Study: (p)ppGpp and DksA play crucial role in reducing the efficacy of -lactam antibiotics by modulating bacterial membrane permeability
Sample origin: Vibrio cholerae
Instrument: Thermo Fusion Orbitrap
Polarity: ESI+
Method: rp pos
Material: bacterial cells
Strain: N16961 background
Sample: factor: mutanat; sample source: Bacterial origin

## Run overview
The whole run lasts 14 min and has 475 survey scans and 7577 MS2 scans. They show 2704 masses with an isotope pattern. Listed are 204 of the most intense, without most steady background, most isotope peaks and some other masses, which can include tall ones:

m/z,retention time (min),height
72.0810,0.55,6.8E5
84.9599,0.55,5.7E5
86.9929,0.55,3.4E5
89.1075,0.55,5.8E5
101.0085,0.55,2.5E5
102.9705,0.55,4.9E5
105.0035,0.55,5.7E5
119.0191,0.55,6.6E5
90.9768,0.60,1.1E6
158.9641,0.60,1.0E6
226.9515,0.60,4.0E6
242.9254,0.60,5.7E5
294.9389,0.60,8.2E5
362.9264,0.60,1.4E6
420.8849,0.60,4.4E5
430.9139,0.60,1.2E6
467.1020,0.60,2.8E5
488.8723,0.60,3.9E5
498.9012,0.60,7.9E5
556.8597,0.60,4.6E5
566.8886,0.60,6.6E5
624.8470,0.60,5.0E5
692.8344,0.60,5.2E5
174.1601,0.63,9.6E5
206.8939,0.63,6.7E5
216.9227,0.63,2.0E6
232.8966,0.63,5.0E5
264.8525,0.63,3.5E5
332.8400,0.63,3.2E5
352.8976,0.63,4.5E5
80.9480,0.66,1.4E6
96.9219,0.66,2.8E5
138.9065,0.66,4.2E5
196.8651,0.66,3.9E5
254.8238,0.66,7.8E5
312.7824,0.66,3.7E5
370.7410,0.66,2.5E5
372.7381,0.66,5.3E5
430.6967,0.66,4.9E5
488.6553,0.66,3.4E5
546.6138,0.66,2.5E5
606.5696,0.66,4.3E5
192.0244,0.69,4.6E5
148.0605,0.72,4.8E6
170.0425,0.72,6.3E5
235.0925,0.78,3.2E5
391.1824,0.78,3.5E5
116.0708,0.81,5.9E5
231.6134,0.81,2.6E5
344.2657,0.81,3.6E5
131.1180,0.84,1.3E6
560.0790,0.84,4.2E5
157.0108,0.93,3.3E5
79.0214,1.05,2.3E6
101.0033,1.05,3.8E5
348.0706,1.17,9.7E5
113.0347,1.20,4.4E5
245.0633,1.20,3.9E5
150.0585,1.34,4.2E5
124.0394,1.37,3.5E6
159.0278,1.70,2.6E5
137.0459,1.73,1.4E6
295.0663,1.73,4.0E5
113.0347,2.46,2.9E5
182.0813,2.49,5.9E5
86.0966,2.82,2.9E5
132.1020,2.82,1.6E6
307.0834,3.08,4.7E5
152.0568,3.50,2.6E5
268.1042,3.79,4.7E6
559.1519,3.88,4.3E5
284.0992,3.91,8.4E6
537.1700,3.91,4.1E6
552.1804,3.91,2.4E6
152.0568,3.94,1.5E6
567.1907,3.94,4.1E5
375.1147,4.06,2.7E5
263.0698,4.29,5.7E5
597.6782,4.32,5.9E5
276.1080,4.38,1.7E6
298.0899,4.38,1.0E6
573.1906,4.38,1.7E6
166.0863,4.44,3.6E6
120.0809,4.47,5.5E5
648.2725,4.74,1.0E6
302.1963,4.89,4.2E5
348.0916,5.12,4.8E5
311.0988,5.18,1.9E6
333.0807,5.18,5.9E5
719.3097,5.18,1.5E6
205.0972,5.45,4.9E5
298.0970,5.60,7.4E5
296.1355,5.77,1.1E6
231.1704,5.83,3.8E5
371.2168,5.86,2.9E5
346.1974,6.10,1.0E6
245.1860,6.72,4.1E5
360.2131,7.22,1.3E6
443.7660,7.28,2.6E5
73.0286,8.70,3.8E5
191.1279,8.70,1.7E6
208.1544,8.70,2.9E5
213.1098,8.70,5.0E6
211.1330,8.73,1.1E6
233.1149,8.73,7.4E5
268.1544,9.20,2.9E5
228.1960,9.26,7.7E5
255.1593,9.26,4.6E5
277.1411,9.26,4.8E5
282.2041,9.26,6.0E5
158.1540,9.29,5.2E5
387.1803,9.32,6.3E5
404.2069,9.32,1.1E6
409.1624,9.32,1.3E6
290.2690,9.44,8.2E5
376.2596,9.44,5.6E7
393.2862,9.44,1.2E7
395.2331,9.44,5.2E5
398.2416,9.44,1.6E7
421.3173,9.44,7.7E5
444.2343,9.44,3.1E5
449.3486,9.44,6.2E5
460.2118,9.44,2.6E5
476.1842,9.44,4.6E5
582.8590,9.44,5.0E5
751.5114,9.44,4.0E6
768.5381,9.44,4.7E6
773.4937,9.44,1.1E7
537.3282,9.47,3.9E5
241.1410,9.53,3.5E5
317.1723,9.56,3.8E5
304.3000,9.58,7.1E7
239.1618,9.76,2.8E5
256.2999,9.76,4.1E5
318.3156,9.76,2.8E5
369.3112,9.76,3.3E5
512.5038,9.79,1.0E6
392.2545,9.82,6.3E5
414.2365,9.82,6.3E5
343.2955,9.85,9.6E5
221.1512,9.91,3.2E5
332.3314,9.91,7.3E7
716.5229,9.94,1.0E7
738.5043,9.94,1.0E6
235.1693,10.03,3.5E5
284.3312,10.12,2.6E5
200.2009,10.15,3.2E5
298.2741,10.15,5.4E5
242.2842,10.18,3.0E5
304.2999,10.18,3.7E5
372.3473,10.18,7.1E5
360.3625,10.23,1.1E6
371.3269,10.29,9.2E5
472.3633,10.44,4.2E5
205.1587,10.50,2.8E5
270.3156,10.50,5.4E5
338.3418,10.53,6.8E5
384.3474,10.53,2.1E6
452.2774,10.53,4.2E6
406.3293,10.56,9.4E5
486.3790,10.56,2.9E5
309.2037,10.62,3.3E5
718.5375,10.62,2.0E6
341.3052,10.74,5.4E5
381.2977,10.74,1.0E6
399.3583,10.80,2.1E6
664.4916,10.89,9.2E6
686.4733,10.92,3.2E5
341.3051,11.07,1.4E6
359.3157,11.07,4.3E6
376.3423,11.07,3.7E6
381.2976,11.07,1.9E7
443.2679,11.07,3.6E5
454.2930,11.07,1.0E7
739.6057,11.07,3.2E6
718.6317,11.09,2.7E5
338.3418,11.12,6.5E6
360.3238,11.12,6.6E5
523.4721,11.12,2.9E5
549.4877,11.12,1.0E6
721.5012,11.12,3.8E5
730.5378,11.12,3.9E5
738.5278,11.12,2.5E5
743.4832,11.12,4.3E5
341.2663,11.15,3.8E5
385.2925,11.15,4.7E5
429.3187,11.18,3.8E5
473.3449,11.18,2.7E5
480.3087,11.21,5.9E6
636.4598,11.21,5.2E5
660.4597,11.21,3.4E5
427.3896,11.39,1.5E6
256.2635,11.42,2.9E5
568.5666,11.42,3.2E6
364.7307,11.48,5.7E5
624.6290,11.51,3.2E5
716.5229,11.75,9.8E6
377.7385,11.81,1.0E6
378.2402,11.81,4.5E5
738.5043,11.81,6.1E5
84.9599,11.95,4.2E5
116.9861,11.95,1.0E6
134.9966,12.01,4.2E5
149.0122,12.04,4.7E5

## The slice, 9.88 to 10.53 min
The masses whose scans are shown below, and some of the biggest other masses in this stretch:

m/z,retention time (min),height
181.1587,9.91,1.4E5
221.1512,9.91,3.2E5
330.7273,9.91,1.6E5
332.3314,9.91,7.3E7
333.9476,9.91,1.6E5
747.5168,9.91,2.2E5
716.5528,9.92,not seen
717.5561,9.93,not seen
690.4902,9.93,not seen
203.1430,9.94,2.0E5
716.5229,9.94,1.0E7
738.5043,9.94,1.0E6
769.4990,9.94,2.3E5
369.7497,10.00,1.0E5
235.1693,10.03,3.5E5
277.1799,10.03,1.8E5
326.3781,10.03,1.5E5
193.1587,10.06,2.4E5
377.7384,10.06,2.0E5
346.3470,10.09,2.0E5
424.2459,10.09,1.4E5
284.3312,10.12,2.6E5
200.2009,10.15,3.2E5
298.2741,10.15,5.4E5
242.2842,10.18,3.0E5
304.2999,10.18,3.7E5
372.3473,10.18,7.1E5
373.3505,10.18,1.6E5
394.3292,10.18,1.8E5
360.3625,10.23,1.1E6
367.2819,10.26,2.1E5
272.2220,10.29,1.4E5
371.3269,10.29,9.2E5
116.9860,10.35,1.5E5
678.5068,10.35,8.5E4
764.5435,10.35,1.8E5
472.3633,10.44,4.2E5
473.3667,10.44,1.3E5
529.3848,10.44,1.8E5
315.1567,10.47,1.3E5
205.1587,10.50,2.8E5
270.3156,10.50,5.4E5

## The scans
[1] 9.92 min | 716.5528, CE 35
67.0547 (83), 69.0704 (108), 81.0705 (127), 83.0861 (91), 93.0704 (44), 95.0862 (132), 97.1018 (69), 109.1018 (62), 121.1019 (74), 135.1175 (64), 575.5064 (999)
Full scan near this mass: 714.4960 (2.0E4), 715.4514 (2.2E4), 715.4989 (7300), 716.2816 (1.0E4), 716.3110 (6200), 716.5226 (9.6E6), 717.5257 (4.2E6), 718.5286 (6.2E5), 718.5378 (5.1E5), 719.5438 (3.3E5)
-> Low-mass fragments fit 135.1175 C10H15+, 121.1019 C9H13+, 109.1018 C8H13+, 97.1018 C7H13+, 95.0862 C7H11+, 83.0861 C6H11+, 81.0705 C6H9+, 69.0704 C5H9+, 67.0547 C5H7+.

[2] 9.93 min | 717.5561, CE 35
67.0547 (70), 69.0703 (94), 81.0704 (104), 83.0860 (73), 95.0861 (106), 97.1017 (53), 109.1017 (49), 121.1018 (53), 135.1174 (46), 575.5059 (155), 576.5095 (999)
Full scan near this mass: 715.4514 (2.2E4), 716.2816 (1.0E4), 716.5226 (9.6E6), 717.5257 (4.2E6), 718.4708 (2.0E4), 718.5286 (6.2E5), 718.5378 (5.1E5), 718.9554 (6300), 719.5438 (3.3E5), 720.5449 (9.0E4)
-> Tentative formulas, best first: C39H78N2O7P+ 0.19. Low-mass fragments fit 121.1018 C9H13+, 97.1017 C7H13+, 95.0861 C7H11+, 83.0860 C6H11+, 81.0704 C6H9+, 69.0703 C5H9+, 67.0547 C5H7+.

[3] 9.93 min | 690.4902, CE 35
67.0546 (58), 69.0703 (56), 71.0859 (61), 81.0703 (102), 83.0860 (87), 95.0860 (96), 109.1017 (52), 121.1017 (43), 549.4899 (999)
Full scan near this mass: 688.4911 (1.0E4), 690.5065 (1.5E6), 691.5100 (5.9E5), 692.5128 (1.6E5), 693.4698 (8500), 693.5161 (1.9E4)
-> Low-mass fragments fit 109.1017 C8H13+, 95.0860 C7H11+, 83.0860 C6H11+, 81.0703 C6H9+, 71.0859 C5H11+, 69.0703 C5H9+, 67.0546 C5H7+.

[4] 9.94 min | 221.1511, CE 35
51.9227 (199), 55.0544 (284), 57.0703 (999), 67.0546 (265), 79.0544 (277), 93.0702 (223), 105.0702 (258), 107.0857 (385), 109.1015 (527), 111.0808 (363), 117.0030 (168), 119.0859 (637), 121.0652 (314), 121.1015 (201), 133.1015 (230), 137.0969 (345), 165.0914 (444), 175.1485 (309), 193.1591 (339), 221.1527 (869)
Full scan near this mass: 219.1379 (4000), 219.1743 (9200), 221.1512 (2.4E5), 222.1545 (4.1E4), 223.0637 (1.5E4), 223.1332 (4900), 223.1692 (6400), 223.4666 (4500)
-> Ion formula C12H22NaO2+; adduct and structure open. This ion alone may not settle the call.
Peak formulas, by exact mass: m/z 55.0544 C4H7+ | m/z 57.0703 C4H9+ | m/z 67.0546 C5H7+ | m/z 79.0544 C6H7+ | m/z 93.0702 C7H9+ | m/z 105.0702 C8H9+ | m/z 107.0857 C8H11+ | m/z 109.1015 C8H13+ | m/z 111.0808 C7H11O+ | m/z 119.0859 C9H11+ | m/z 121.1015 C9H13+ | m/z 133.1015 C10H13+ | m/z 137.0969 C9H13O+ | m/z 221.1527 C12H22NaO2+ precursor

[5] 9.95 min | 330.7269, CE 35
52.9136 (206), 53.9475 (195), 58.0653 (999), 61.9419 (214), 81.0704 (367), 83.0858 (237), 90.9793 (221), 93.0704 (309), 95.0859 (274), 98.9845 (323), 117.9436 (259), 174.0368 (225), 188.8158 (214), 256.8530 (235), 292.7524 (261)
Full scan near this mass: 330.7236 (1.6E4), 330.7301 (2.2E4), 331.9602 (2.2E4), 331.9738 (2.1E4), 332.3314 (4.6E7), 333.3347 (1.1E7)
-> Low-mass fragments fit 95.0859 C7H11+, 93.0704 C7H9+, 83.0858 C6H11+, 81.0704 C6H9+, 58.0653 C3H8N+. The spectrum may be mixed.

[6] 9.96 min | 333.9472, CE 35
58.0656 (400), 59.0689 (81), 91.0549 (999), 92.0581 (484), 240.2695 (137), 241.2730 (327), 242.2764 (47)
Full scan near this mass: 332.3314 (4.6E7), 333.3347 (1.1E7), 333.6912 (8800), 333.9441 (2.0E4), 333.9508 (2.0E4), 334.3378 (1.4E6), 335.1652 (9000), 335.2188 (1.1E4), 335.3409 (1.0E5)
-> Low-mass fragments fit 91.0549 C7H7+, 58.0656 C3H8N+. Commonly read as 91.0549 (benzyl or tropylium), though other structures fit. The spectrum may be mixed.

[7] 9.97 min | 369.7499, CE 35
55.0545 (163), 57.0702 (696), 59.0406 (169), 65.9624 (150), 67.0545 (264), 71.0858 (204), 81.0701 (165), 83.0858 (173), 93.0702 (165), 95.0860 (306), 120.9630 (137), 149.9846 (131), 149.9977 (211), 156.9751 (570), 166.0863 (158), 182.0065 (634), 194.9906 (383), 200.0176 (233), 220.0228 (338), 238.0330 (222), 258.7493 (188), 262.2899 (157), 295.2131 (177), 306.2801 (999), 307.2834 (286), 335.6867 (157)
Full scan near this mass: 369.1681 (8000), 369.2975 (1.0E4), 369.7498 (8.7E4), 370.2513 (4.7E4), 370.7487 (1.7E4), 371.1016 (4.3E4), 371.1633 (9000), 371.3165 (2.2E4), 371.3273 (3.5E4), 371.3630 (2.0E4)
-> Likely multiply charged ion. This ion alone may not settle the call.

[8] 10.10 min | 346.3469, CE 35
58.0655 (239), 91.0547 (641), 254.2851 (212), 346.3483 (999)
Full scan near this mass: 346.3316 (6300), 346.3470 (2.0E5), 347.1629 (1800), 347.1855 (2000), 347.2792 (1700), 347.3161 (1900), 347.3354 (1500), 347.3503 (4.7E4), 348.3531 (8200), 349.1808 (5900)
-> Ion formula C24H44N+; adduct and structure open. Class: Benzene and substituted derivatives.
Peak formulas, by exact mass: m/z 58.0655 C3H8N+ | m/z 91.0547 C7H7+ | m/z 254.2851 C17H36N+ loss of C7H8 | m/z 346.3483 C24H44N+ precursor

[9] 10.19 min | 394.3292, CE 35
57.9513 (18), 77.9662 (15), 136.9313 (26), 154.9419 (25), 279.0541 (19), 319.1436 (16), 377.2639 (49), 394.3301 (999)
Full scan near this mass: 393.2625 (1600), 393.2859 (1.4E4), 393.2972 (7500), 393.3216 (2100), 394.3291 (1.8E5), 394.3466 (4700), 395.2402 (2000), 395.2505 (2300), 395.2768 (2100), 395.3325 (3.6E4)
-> Ion formula C22H45NNaO3+; adduct and structure open. This ion alone may not settle the call.

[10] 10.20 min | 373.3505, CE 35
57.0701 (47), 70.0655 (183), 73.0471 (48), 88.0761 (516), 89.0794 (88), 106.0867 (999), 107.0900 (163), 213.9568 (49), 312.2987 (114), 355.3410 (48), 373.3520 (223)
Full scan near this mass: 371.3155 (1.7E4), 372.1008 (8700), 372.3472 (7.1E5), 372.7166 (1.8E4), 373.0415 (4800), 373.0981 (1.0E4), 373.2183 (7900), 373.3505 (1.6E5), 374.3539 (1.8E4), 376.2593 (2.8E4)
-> C22H46NO3+; most likely C22H45NO3 as [M+H]+. No structure assigned. Class: Fatty Acyls. The selected precursor is its M+1 isotope peak.

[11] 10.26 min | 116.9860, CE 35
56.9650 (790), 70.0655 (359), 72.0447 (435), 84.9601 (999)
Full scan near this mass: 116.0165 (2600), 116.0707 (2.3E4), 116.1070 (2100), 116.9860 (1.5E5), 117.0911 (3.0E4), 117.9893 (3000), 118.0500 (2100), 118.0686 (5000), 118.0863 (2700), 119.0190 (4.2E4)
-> Likely inorganic or metal-containing ion. This scan alone may not settle the call.

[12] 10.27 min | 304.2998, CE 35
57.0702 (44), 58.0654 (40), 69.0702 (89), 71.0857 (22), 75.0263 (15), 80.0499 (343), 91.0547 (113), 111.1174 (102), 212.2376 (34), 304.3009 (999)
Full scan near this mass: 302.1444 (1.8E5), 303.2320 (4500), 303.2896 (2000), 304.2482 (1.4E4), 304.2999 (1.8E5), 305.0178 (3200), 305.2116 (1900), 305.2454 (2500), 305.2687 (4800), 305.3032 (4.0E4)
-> [M]+ of C21H38N; probably Cetylpyridinium, CCCCCCCCCCCCCCCC[n+]1ccccc1 or a near isomer.
Peak formulas, by exact mass: m/z 57.0702 C4H9+ | m/z 58.0654 C3H8N+ | m/z 69.0702 C5H9+ | m/z 71.0857 C5H11+ | m/z 80.0499 C5H6N+ | m/z 91.0547 C7H7+ | m/z 111.1174 C8H15+ | m/z 212.2376 C14H30N+ loss of C7H8 | m/z 304.3009 C21H38N+ precursor

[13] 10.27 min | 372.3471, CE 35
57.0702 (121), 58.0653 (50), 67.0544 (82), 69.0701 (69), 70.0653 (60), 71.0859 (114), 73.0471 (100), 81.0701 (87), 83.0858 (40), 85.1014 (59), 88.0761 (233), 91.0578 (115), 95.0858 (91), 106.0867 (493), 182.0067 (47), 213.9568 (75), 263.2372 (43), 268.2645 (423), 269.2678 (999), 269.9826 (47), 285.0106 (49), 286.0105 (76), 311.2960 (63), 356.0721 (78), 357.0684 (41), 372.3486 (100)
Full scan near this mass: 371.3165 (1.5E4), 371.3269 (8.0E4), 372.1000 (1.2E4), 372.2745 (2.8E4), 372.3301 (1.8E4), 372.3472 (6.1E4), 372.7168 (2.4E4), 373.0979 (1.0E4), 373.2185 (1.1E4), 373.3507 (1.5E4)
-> C22H46NO3+; most likely C22H45NO3 as [M+H]+. No structure assigned. Class: Fatty Acyls. This scan alone may not settle the call. The spectrum may be mixed.
Peak formulas, by exact mass: m/z 57.0702 C4H9+ | m/z 58.0653 C3H8N+ | m/z 67.0544 C5H7+ | m/z 69.0701 C5H9+ | m/z 70.0653 C4H8N+ | m/z 71.0859 C5H11+ | m/z 81.0701 C6H9+ | m/z 83.0858 C6H11+ | m/z 85.1014 C6H13+ | m/z 88.0761 C4H10NO+ | m/z 95.0858 C7H11+ | m/z 106.0867 C4H12NO2+ | m/z 268.2645 C17H34NO+ | m/z 311.2960 C20H39O2+ loss of C2H7NO | m/z 372.3486 C22H46NO3+ precursor
Structure candidates for C22H45NO3 [M+H]+, most likely first: N,N-bis(2-hydroxyethyl)octadecanamide, CCCCCCCCCCCCCCCCCC(=O)N(CCO)CCO 0.44 | not listed 0.56

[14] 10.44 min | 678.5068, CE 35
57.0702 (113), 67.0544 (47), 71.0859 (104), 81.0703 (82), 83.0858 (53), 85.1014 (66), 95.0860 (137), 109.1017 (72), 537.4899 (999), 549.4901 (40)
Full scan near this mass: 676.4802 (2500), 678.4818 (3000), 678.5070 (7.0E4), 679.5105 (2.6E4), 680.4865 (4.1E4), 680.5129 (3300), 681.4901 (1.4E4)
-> Fragments are those of a phosphatidylethanolamine. Mass fits PE 31:0, C36H72NO8P, as [M+H]+.
Peak formulas, by exact mass: m/z 57.0702 C4H9+ | m/z 67.0544 C5H7+ | m/z 71.0859 C5H11+ | m/z 81.0703 C6H9+ | m/z 83.0858 C6H11+ | m/z 85.1014 C6H13+ | m/z 95.0860 C7H11+ | m/z 109.1017 C8H13+ | m/z 537.4899 C34H65O4+ | m/z 549.4901 C35H65O4+

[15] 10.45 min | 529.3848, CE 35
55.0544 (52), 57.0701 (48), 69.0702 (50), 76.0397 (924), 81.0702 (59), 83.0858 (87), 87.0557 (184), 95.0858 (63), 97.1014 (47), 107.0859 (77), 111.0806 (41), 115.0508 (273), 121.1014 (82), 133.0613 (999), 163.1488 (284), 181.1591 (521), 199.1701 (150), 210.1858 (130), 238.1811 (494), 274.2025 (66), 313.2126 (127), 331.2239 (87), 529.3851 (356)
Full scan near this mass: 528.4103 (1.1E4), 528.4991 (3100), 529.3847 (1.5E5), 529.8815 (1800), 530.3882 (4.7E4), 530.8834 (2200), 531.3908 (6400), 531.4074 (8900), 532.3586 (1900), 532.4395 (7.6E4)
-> C28H53N2O7+; most likely C28H52N2O7 as [M+H]+. No structure assigned.
Peak formulas, by exact mass: m/z 55.0544 C4H7+ | m/z 57.0701 C4H9+ | m/z 69.0702 C5H9+ | m/z 76.0397 C2H6NO2+ | m/z 81.0702 C6H9+ | m/z 83.0858 C6H11+ | m/z 87.0557 C3H7N2O+ | m/z 95.0858 C7H11+ | m/z 97.1014 C7H13+ | m/z 107.0859 C8H11+ | m/z 111.0806 C7H11O+ | m/z 115.0508 C4H7N2O2+ | m/z 121.1014 C9H13+ | m/z 133.0613 C4H9N2O3+ | m/z 163.1488 C12H19+ | m/z 181.1591 C12H21O+ | m/z 199.1701 C12H23O2+ | m/z 210.1858 C13H24NO+ | m/z 238.1811 C14H24NO2+ | m/z 274.2025 C14H28NO4+ | m/z 313.2126 C16H29N2O4+ | m/z 331.2239 C16H31N2O5+ | m/z 529.3851 C28H53N2O7+ precursor

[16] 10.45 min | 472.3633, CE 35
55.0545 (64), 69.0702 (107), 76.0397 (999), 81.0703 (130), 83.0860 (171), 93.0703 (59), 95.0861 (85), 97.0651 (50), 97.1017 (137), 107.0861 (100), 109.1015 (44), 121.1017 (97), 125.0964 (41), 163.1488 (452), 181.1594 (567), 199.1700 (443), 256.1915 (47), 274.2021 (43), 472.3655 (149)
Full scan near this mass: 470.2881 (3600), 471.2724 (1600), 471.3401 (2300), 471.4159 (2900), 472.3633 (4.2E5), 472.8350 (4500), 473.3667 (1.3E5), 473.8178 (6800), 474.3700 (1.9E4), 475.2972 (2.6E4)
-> Ion formula probably C26H50NO6+.
Peak formulas, by exact mass: m/z 55.0545 C4H7+ | m/z 69.0702 C5H9+ | m/z 76.0397 C2H6NO2+ | m/z 81.0703 C6H9+ | m/z 83.0860 C6H11+ | m/z 93.0703 C7H9+ | m/z 95.0861 C7H11+ | m/z 97.0651 C6H9O+ | m/z 97.1017 C7H13+ | m/z 107.0861 C8H11+ | m/z 109.1015 C8H13+ | m/z 121.1017 C9H13+ | m/z 125.0964 C8H13O+ | m/z 163.1488 C12H19+ | m/z 181.1594 C12H21O+ | m/z 199.1700 C12H23O2+ | m/z 256.1915 C14H26NO3+ | m/z 274.2021 C14H28NO4+ | m/z 472.3655 C26H50NO6+ precursor

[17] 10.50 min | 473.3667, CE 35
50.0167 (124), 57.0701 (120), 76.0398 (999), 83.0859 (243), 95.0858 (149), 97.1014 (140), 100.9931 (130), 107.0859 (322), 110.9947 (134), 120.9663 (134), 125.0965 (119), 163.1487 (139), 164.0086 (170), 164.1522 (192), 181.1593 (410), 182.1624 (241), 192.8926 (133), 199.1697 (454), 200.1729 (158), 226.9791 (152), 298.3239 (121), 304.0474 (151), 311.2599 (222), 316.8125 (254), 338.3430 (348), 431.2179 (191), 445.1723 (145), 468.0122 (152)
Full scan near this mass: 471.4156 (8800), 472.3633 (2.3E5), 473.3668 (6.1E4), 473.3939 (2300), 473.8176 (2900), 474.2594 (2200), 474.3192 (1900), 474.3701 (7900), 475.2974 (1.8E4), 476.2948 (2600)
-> Low-mass fragments fit 163.1487 C12H19+, 125.0965 C8H13O+, 107.0859 C8H11+, 97.1014 C7H13+, 95.0858 C7H11+, 83.0859 C6H11+, 76.0398 C2H6NO2+, 57.0701 C4H9+.

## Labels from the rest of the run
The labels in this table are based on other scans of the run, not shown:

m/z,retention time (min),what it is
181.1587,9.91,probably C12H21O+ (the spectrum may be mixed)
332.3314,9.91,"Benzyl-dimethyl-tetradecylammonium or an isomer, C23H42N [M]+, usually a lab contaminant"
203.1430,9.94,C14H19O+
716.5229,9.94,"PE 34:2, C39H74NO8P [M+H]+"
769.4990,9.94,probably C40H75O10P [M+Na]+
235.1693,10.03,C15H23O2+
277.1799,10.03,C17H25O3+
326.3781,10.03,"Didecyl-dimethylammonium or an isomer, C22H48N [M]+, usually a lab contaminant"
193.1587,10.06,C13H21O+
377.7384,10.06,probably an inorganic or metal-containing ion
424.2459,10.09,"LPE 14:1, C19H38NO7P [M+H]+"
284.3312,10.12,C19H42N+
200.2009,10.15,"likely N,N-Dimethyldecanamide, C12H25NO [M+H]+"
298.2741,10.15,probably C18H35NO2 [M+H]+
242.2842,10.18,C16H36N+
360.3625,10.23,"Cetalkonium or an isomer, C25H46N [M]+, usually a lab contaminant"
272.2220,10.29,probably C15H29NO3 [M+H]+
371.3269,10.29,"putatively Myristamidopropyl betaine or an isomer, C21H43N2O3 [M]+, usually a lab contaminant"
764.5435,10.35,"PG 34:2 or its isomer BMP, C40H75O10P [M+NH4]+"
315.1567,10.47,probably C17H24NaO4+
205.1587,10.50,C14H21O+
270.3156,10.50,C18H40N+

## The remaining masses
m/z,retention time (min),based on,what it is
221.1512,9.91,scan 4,probably C12H22NaO2+
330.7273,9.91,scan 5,unknown
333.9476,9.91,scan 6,unknown
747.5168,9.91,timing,probably [M+H]+ of the molecule that gives 769.4990 (C40H75O10P)
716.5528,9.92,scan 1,unknown
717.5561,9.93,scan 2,unknown
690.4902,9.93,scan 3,unknown
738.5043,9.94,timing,probably [M+Na]+ of the molecule that gives 716.5229 (PE 34:2)
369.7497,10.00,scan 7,probably a multiply charged ion
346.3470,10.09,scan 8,C24H44N+
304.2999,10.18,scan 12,"likely Cetylpyridinium or an isomer, C21H38N [M]+, usually a lab contaminant"
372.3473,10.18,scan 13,probably C22H45NO3 [M+H]+ (the spectrum may be mixed)
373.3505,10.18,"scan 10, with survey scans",probably an isotope peak of 372.3473
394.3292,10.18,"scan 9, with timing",probably [M+Na]+ of the molecule that gives 372.3473 (C22H45NO3)
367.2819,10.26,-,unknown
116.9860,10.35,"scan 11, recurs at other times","probably an inorganic or metal-containing ion (perhaps background, or a peak's tail)"
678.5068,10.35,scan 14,"PE 31:0, C36H72NO8P [M+H]+"
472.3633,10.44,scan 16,tentatively C26H50NO6+
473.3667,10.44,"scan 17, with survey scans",probably an isotope peak of 472.3633
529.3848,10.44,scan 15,probably C28H52N2O7 [M+H]+

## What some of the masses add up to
- At 9.94 min, 2 masses probably come from one molecule, PE 34:2 (C39H74NO8P): 716.5229 [M+H]+ and 738.5043 [M+Na]+.
- At 9.94 min, 2 masses probably come from one molecule, C40H75O10P: 769.4990 [M+Na]+ and 747.5168 [M+H]+.
- At 10.18 min, 2 masses probably come from one molecule, C22H45NO3: 372.3473 [M+H]+ and 394.3292 [M+Na]+.